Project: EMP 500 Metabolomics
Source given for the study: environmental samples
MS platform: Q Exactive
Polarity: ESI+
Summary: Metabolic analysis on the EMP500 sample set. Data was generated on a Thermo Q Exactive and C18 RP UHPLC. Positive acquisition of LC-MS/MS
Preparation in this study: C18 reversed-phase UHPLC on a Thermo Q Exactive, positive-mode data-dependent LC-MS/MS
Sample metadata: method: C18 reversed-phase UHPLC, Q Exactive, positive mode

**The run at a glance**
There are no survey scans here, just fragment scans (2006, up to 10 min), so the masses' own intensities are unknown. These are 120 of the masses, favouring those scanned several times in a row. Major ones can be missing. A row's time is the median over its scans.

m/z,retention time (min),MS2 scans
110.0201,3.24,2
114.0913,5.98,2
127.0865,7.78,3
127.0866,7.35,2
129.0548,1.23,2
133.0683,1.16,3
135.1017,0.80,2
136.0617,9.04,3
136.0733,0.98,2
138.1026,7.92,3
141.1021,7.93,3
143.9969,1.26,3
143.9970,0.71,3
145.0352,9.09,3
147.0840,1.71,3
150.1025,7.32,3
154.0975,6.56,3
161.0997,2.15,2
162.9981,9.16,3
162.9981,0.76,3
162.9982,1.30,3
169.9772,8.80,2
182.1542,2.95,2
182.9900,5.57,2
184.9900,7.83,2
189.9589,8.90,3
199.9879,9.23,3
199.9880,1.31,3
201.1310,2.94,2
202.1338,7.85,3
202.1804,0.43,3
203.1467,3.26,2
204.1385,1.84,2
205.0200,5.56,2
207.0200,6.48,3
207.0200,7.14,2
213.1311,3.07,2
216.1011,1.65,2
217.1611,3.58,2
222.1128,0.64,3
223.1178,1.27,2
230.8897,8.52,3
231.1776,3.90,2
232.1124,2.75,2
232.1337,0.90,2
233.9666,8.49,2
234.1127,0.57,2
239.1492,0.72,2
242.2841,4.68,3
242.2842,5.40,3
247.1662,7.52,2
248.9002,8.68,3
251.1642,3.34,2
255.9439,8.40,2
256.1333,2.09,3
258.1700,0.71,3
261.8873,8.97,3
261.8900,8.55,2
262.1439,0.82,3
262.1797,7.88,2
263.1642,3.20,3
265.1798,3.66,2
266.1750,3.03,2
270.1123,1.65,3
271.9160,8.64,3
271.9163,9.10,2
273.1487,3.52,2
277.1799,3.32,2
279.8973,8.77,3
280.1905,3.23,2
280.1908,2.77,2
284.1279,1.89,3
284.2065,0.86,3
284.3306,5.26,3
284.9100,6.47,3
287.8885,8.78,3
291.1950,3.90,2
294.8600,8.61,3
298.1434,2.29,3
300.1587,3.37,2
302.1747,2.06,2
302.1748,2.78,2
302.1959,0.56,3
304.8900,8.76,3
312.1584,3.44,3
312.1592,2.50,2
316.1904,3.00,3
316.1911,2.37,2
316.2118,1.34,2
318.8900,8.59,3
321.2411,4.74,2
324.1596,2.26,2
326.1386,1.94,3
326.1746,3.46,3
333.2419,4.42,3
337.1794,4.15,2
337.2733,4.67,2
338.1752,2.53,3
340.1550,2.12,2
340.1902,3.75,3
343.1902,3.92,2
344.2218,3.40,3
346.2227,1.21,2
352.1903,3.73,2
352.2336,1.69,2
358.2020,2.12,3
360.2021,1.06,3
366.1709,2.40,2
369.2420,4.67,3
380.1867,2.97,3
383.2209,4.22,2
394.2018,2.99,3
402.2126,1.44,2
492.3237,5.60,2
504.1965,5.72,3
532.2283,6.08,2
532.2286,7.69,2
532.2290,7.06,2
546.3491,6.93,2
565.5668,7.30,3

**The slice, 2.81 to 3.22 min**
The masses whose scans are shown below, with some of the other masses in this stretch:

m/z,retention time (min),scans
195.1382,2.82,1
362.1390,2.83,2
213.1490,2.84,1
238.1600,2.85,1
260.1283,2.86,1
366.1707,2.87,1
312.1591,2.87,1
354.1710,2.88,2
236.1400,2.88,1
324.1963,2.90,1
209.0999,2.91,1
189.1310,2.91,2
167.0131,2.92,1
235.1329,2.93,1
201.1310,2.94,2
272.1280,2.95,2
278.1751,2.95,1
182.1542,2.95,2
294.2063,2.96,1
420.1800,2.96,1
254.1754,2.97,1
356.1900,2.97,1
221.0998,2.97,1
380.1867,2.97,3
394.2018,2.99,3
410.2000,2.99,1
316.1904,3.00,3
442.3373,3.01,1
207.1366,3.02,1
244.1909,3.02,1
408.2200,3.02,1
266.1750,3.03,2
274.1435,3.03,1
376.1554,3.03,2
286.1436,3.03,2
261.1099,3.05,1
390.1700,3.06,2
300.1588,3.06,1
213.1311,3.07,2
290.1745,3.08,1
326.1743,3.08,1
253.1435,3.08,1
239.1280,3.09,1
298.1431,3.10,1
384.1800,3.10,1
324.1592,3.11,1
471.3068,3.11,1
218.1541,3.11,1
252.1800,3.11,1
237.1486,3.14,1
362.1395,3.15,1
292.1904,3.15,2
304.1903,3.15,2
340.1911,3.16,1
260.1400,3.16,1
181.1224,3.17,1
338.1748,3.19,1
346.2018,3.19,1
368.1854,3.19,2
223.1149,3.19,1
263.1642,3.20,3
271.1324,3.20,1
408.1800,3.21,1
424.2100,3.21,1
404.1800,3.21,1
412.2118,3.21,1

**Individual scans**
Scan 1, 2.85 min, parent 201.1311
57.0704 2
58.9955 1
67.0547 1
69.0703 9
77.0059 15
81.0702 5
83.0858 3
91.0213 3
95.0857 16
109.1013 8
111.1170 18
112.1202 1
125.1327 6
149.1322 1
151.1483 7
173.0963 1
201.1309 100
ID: The ion is C11H21OS+.
Annotated peaks: 57.0704 = C4H9+ | 58.9955 = C2H3S+ | 67.0547 = C5H7+ | 69.0703 = C5H9+ | 77.0059 = C2H5OS+ | 81.0702 = C6H9+ | 83.0858 = C6H11+ | 91.0213 = C3H7OS+ | 95.0857 = C7H11+ | 109.1013 = C8H13+ | 111.1170 = C8H15+ | 125.1327 = C9H17+ | 149.1322 = C11H17+ | 151.1483 = C11H19+ | 201.1309 = C11H21OS+ precursor

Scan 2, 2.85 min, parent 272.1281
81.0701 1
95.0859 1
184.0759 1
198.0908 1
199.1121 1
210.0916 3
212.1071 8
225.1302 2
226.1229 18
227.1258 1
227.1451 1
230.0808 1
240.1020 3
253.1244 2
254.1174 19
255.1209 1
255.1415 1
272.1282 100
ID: The ion is C16H18NO3+.
Annotated peaks: 81.0701 = C6H9+ | 95.0859 = C7H11+ | 184.0759 = C12H10NO+ | 198.0908 = C13H12NO+ | 199.1121 = C14H15O+ | 210.0916 = C14H12NO+ | 212.1071 = C14H14NO+ | 226.1229 = C15H16NO+ | 230.0808 = C13H12NO3+ | 240.1020 = C15H14NO2+ | 254.1174 = C16H16NO2+ | 272.1282 = C16H18NO3+ precursor

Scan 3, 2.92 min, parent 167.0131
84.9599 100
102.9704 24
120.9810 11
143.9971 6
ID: Likely inorganic or metal-containing ion.

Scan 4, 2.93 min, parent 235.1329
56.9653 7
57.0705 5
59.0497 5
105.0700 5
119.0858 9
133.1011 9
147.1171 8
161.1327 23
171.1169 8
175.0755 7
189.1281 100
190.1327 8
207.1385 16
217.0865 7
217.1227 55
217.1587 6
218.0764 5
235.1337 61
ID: The ion is C14H19O3+.
Annotated peaks: 57.0705 = C4H9+ | 59.0497 = C3H7O+ | 105.0700 = C8H9+ | 119.0858 = C9H11+ | 133.1011 = C10H13+ | 147.1171 = C11H15+ | 161.1327 = C12H17+ | 171.1169 = C13H15+ | 175.0755 = C11H11O2+ | 189.1281 = C13H17O+ | 207.1385 = C13H19O2+ | 217.1227 = C14H17O2+ | 235.1337 = C14H19O3+ precursor

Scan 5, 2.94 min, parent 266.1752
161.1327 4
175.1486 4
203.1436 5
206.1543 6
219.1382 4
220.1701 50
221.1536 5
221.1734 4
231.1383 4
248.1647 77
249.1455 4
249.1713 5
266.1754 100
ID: Likely formula C15H23NO3 ([M+H]+, ion C15H24NO3+).
Possible structures for C15H23NO3 [M+H]+ (probability): CC1=C(C(=O)NCC(C)C)C2(CCCCC2)OC1=O (in silico), p=0.08 | CCCCNC(=O)C1=C(C)C(=O)OC12CCCCC2, p=0.06 | CCC(C)C1NC(=O)C(=C(O)C2CCCCC2)C1=O, p=0.05 | CCC(C)NC(=O)C1=C(C)C(=O)OC12CCCCC2, p=0.05 | not listed, p=0.76
Annotated peaks: 161.1327 = C12H17+ | 175.1486 = C13H19+ | 203.1436 = C14H19O+ | 206.1543 = C13H20NO+ | 219.1382 = C14H19O2+ | 220.1701 = C14H22NO+ | 221.1536 = C14H21O2+ | 231.1383 = C15H19O2+ | 248.1647 = C15H22NO2+ | 266.1754 = C15H24NO3+ precursor

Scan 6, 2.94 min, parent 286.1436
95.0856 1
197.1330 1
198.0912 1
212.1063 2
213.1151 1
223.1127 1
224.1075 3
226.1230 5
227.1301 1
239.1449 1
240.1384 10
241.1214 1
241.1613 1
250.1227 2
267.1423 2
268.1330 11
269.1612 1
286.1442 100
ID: Likely formula C17H19NO3 ([M+H]+, ion C17H20NO3+).
Annotated peaks: 95.0856 = C7H11+ | 197.1330 = C15H17+ | 198.0912 = C13H12NO+ | 212.1063 = C14H14NO+ | 223.1127 = C16H15O+ | 224.1075 = C15H14NO+ | 226.1230 = C15H16NO+ | 240.1384 = C16H18NO+ | 241.1214 = C16H17O2+ | 250.1227 = C17H16NO+ | 268.1330 = C17H18NO2+ | 286.1442 = C17H20NO3+ precursor

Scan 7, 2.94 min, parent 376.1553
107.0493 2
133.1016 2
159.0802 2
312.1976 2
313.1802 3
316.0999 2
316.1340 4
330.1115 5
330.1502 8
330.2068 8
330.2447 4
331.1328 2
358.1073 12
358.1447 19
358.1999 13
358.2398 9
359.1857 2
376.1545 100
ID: Losses from the precursor: H2O to 358.1447, CH2O2 to 330.1502, C2H4O2 to 316.1340. Small ions: 133.1016 C10H13+.

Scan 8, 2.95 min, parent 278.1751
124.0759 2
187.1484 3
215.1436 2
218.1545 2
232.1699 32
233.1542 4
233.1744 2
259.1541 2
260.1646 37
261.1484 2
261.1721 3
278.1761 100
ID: Likely formula C16H23NO3 ([M+H]+, ion C16H24NO3+).
Possible structures for C16H23NO3 [M+H]+ (probability): CC1CC2CC34C(=O)CCCN3CCCC2(O)C(=O)C14, p=0.06 | Lycojapodine A, CC1CC2CC(=O)OC3(C1)N1CCCC(=O)C23CCC1, p=0.05 | CC1CC2CC(=O)C3CCCN4C(=O)CCC23C4(O)C1, p=0.05 | not listed, p=0.84
Annotated peaks: 124.0759 = C7H10NO+ | 187.1484 = C14H19+ | 215.1436 = C15H19O+ | 218.1545 = C14H20NO+ | 232.1699 = C15H22NO+ | 233.1542 = C15H21O2+ | 260.1646 = C16H22NO2+ | 261.1484 = C16H21O3+ | 278.1761 = C16H24NO3+ precursor

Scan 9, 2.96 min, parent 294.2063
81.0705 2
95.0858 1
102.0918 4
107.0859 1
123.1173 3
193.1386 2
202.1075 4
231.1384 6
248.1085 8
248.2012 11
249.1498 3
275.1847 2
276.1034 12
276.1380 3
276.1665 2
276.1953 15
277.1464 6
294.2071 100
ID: Likely formula C17H27NO3 ([M+H]+, ion C17H28NO3+).
Annotated peaks: 81.0705 = C6H9+ | 95.0858 = C7H11+ | 102.0918 = C5H12NO+ | 107.0859 = C8H11+ | 123.1173 = C9H15+ | 231.1384 = C15H19O2+ | 248.2012 = C16H26NO+ | 249.1498 = C15H21O3+ | 276.1953 = C17H26NO2+ | 294.2071 = C17H28NO3+ precursor

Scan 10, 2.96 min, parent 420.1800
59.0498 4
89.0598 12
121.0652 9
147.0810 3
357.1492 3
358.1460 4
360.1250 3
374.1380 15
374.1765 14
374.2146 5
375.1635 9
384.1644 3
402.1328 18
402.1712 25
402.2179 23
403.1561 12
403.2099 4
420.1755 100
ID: Losses from the precursor: H2O to 402.1712, CH2O2 to 374.1765, C2H6O to 374.1380. Small ions: 121.0652 C8H9O+, 89.0598 C4H9O2+, 59.0498 C3H7O+. Commonly read as 89.0598 (polyethylene glycol unit), though other structures fit.

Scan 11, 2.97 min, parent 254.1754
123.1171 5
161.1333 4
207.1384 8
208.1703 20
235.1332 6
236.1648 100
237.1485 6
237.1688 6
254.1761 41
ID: The ion is C14H24NO3+.
Annotated peaks: 123.1171 = C9H15+ | 161.1333 = C12H17+ | 207.1384 = C13H19O2+ | 208.1703 = C13H22NO+ | 236.1648 = C14H22NO2+ | 237.1485 = C14H21O3+ | 254.1761 = C14H24NO3+ precursor

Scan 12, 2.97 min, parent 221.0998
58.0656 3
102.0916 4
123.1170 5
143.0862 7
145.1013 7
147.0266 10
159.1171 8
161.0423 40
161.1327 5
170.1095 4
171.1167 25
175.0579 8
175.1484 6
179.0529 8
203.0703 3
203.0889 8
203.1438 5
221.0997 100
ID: The ion is C13H17OS+.
Annotated peaks: 123.1170 = C9H15+ | 143.0862 = C11H11+ | 145.1013 = C11H13+ | 147.0266 = C9H7S+ | 159.1171 = C12H15+ | 161.0423 = C10H9S+ | 161.1327 = C12H17+ | 170.1095 = C13H14+• | 171.1167 = C13H15+ | 175.0579 = C11H11S+ | 179.0529 = C10H11OS+ | 203.0889 = C13H15S+ | 221.0997 = C13H17OS+ precursor

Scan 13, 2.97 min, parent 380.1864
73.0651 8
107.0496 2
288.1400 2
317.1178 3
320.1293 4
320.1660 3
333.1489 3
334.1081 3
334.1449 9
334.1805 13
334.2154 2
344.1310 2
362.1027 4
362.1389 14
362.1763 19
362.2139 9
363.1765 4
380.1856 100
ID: Tentative composition C23H26NO4+.
Annotated peaks: 73.0651 = C4H9O+ | 107.0496 = C7H7O+ | 288.1400 = C20H18NO+ | 317.1178 = C21H17O3+ | 320.1293 = C20H18NO3+ | 320.1660 = C21H22NO2+ | 333.1489 = C22H21O3+ | 334.1449 = C21H20NO3+ | 334.1805 = C22H24NO2+ | 362.1763 = C23H24NO3+ | 380.1856 = C23H26NO4+ precursor

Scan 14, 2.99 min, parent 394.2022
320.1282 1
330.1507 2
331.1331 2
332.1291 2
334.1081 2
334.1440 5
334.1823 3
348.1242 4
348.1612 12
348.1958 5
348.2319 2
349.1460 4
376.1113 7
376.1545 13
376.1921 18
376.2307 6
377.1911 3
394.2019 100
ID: Losses from the precursor: H2O to 376.1921, C2H7N to 349.1460, CH2O2 to 348.1958, C2H6O to 348.1612.

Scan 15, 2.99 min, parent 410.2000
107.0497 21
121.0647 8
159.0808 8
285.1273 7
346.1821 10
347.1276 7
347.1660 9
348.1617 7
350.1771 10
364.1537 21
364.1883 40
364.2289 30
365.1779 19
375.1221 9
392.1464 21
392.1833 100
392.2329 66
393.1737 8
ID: Losses from the precursor: CH3NO to 365.1779. Small ions: 107.0497 C7H7O+.

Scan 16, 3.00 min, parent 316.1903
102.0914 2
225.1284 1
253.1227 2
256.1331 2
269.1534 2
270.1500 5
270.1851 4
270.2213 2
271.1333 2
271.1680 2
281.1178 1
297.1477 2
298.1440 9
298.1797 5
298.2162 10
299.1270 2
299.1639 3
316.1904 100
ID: Appears at about the same time as scan 9, and the two masses fit one molecule, C17H27NO3, as [M+H]+ there and [M+Na]+ here. Without that clue: The ion is C19H26NO3+.
Annotated peaks: 225.1284 = C16H17O+ | 253.1227 = C17H17O2+ | 256.1331 = C16H18NO2+ | 269.1534 = C18H21O2+ | 270.1500 = C17H20NO2+ | 270.1851 = C18H24NO+ | 271.1333 = C17H19O3+ | 271.1680 = C18H23O2+ | 298.1797 = C19H24NO2+ | 299.1639 = C19H23O3+ | 316.1904 = C19H26NO3+ precursor

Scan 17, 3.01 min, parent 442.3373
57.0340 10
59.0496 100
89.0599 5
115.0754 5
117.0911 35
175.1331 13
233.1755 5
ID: [M+NH4]+ of C21H44O8, probably PPG (7), CC(O)COC(C)COC(C)COC(C)COC(C)COC(C)COC(C)CO. Likely class: Organooxygen compounds.
Possible structures for C21H44O8 [M+NH4]+ (probability): PPG (7), CC(O)COC(C)COC(C)COC(C)COC(C)COC(C)COC(C)CO, p=0.85 | CC(O)COCC(C)OCC(C)OCC(C)OCC(C)OCC(C)OCC(C)O, p=0.03 | not listed, p=0.12
Annotated peaks: 57.0340 = C3H5O+ | 59.0496 = C3H7O+ | 89.0599 = C4H9O2+ from *COC(C)CO | 115.0754 = C6H11O2+ | 117.0911 = C6H13O2+ | 175.1331 = C9H19O3+ | 233.1755 = C12H25O4+

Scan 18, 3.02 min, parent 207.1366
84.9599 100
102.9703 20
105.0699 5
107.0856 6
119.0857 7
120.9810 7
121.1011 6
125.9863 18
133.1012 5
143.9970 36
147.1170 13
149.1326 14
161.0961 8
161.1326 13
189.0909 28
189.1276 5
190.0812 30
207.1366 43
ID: The ion is C13H19O2+. A better scan would help confirm this.

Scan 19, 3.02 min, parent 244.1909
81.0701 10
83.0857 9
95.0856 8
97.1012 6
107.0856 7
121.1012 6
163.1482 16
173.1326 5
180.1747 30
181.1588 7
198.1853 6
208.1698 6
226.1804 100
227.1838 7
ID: Likely formula C13H25NO3 ([M+H]+, ion C13H26NO3+). Likely class: Fatty Acyls.
Possible structures for C13H25NO3 [M+H]+ (probability): 13-amino-13-oxotridecanoic acid, NC(=O)CCCCCCCCCCCC(=O)O (in silico), p=0.21 | not listed, p=0.79
Annotated peaks: 81.0701 = C6H9+ | 83.0857 = C6H11+ | 95.0856 = C7H11+ | 97.1012 = C7H13+ | 107.0856 = C8H11+ | 121.1012 = C9H13+ | 163.1482 = C12H19+ | 173.1326 = C13H17+ | 180.1747 = C12H22N+ | 181.1588 = C12H21O+ | 198.1853 = C12H24NO+ | 208.1698 = C13H22NO+ | 226.1804 = C13H24NO2+

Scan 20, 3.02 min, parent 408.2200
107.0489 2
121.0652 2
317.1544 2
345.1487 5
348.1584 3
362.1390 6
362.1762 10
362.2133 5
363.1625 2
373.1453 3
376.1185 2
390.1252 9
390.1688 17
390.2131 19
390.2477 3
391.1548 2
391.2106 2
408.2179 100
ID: Losses from the precursor: CH2O2 to 362.2133. Small ions: 121.0652 C8H9O+.

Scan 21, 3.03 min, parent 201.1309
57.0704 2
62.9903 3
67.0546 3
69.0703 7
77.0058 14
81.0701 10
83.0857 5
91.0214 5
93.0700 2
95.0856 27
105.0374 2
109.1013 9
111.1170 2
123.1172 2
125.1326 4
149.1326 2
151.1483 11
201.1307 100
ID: The ion is C11H21OS+.
Annotated peaks: 57.0704 = C4H9+ | 62.9903 = CH3OS+ | 67.0546 = C5H7+ | 69.0703 = C5H9+ | 77.0058 = C2H5OS+ | 81.0701 = C6H9+ | 83.0857 = C6H11+ | 91.0214 = C3H7OS+ | 93.0700 = C7H9+ | 95.0856 = C7H11+ | 105.0374 = C4H9OS+ | 109.1013 = C8H13+ | 111.1170 = C8H15+ | 123.1172 = C9H15+ | 125.1326 = C9H17+ | 149.1326 = C11H17+ | 151.1483 = C11H19+ | 201.1307 = C11H21OS+ precursor

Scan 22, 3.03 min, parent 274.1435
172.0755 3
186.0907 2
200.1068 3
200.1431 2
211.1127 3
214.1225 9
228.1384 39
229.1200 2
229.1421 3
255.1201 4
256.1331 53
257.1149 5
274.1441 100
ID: Likely formula C16H19NO3 ([M+H]+, ion C16H20NO3+).
Possible structures for C16H19NO3 [M+H]+ (probability): CC1CC23C4CCCN2C=CC(=O)C13C1CC4OC1=O, p=0.14 | O=C1CC2=C(CCCN3C(=O)CC4C=CCCC243)CO1, p=0.06 | O=C1CC2CC3C(=O)C4(O)N5CC=CC4(C2)C13CCC5 (in silico), p=0.04 | not listed, p=0.76
Annotated peaks: 172.0755 = C11H10NO+ | 186.0907 = C12H12NO+ | 200.1068 = C13H14NO+ | 200.1431 = C14H18N+ | 211.1127 = C15H15O+ | 214.1225 = C14H16NO+ | 228.1384 = C15H18NO+ | 256.1331 = C16H18NO2+ | 274.1441 = C16H20NO3+ precursor

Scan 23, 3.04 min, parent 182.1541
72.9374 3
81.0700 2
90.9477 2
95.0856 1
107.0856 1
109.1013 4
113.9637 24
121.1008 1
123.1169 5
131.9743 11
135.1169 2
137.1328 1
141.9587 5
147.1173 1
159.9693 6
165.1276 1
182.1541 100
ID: The ion is C11H20NO+. This ion alone may not settle the call.

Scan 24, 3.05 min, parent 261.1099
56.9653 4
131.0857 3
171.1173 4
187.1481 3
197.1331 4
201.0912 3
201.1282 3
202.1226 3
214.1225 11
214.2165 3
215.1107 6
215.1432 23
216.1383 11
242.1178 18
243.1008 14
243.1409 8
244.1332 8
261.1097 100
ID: Tentative composition C13H18NaO4+. A better scan would help confirm this.

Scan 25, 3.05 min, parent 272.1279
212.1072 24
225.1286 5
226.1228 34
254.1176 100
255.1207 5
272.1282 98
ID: Tentative composition C16H18NO3+. This ion alone may not settle the call.
Annotated peaks: 212.1072 = C14H14NO+ | 226.1228 = C15H16NO+ | 254.1176 = C16H16NO2+ | 272.1282 = C16H18NO3+ precursor

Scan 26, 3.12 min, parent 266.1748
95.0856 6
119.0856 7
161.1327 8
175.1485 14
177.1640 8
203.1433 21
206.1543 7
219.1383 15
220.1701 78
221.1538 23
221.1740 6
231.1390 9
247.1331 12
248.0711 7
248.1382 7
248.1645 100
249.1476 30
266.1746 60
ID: Likely formula C15H23NO3 ([M+H]+, ion C15H24NO3+).
Annotated peaks: 95.0856 = C7H11+ | 119.0856 = C9H11+ | 161.1327 = C12H17+ | 175.1485 = C13H19+ | 177.1640 = C13H21+ | 203.1433 = C14H19O+ | 206.1543 = C13H20NO+ | 219.1383 = C14H19O2+ | 220.1701 = C14H22NO+ | 221.1538 = C14H21O2+ | 231.1390 = C15H19O2+ | 248.1645 = C15H22NO2+ | 249.1476 = C15H21O3+ | 266.1746 = C15H24NO3+ precursor

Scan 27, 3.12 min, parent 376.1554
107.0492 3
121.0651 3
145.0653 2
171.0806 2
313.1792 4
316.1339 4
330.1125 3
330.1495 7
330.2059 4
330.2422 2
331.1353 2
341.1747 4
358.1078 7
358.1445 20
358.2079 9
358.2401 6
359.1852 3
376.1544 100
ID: Losses from the precursor: H2O to 358.1445, CH2O2 to 330.1495, C2H6O to 330.1125, C2H4O2 to 316.1339. Small ions: 121.0651 C8H9O+.

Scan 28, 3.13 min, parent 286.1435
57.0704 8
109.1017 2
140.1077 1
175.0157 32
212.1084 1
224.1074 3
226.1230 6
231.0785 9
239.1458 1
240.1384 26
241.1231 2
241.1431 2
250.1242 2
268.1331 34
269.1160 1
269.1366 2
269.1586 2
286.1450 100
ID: Likely formula C17H19NO3 ([M+H]+, ion C17H20NO3+).
Annotated peaks: 57.0704 = C4H9+ | 109.1017 = C8H13+ | 140.1077 = C8H14NO+ | 212.1084 = C14H14NO+ | 224.1074 = C15H14NO+ | 226.1230 = C15H16NO+ | 240.1384 = C16H18NO+ | 241.1231 = C16H17O2+ | 250.1242 = C17H16NO+ | 268.1331 = C17H18NO2+ | 269.1160 = C17H17O3+ | 286.1450 = C17H20NO3+ precursor

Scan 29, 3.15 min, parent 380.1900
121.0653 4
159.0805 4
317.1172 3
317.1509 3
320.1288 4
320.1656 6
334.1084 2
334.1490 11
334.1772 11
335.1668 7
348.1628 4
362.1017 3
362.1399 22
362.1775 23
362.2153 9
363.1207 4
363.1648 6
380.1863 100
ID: Losses from the precursor: NH3 to 363.1648, CH4O to 348.1628, C2H6O to 334.1490. Small ions: 121.0653 C8H9O+.

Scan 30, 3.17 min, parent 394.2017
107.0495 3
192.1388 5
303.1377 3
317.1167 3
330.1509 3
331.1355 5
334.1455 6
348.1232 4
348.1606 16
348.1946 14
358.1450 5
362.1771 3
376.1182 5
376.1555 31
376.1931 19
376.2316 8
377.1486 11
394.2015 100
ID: Tentative composition C24H28NO4+.

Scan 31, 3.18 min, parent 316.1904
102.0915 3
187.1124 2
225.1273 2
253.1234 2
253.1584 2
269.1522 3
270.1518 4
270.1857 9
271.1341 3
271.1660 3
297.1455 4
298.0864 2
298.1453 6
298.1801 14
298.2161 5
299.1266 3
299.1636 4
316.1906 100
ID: This mass peaks at the same time as that of scan 9, and the two masses fit one molecule, C17H27NO3, as [M+H]+ there and [M+Na]+ here. From this scan alone: The ion is C19H26NO3+.
Annotated peaks: 187.1124 = C13H15O+ | 225.1273 = C16H17O+ | 253.1234 = C17H17O2+ | 253.1584 = C18H21O+ | 270.1857 = C18H24NO+ | 271.1341 = C17H19O3+ | 298.1801 = C19H24NO2+ | 299.1636 = C19H23O3+ | 316.1906 = C19H26NO3+ precursor

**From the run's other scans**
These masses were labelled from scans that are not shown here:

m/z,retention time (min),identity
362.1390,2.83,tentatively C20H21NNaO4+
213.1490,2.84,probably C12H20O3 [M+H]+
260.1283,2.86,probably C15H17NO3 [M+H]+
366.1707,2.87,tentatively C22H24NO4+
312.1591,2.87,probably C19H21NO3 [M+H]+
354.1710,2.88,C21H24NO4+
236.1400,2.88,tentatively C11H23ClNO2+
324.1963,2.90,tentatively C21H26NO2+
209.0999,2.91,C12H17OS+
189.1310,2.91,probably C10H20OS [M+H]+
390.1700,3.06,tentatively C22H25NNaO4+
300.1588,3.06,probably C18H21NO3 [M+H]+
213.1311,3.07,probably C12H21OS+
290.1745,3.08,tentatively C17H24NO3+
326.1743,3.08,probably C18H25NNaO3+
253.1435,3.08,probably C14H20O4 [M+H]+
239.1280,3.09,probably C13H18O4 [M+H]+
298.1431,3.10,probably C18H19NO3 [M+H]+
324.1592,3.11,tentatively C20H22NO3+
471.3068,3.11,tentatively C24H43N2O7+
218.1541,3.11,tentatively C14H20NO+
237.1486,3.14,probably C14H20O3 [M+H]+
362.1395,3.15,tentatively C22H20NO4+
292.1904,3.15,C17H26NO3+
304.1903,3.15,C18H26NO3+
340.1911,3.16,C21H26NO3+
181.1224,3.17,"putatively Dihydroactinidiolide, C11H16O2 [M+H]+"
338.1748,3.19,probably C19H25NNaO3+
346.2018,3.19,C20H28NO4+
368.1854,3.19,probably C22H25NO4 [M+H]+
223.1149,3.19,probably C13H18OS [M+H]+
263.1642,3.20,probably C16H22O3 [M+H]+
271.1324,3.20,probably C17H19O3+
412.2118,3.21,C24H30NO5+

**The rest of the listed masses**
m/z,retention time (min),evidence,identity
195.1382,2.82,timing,probably [M+H-H2O]+ of the molecule that gives 213.1490 (C12H20O3)
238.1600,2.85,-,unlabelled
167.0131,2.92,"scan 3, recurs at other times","probably an inorganic or metal-containing ion (perhaps background, or a peak's tail)"
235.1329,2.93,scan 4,C14H19O3+
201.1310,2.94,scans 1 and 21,C11H21OS+
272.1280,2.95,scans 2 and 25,C16H18NO3+
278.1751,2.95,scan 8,probably C16H23NO3 [M+H]+
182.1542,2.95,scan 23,probably C11H20NO+
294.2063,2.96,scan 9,probably C17H27NO3 [M+H]+
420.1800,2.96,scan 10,unlabelled
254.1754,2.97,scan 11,C14H24NO3+
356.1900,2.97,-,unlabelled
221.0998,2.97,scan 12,C13H17OS+
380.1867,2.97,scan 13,tentatively C23H26NO4+
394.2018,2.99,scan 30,tentatively C24H28NO4+
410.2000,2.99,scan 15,unlabelled
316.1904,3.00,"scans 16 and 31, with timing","C19H26NO3+, though it may just be [M+Na]+ of the molecule that gives 294.2063 (C17H27NO3)"
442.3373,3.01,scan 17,"likely PPG (7), C21H44O8 [M+NH4]+, usually a lab contaminant"
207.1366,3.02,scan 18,probably C13H19O2+
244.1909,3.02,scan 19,probably C13H25NO3 [M+H]+
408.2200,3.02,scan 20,unlabelled
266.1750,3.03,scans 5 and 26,probably C15H23NO3 [M+H]+
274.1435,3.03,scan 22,probably C16H19NO3 [M+H]+
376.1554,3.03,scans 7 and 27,unlabelled
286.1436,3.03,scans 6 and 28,probably C17H19NO3 [M+H]+
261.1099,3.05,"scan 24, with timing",probably [M+Na]+ of the molecule that gives 239.1280 (C13H18O4)
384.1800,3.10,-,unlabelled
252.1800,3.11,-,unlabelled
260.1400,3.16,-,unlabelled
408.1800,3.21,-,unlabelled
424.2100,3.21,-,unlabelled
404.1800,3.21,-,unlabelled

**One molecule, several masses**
- At 2.84 min, 2 masses probably come from one molecule, C12H20O3: 213.1490 [M+H]+ and 195.1382 [M+H-H2O]+.
- At 3.09 min, 2 masses probably come from one molecule, C13H18O4: 239.1280 [M+H]+ and 261.1099 [M+Na]+.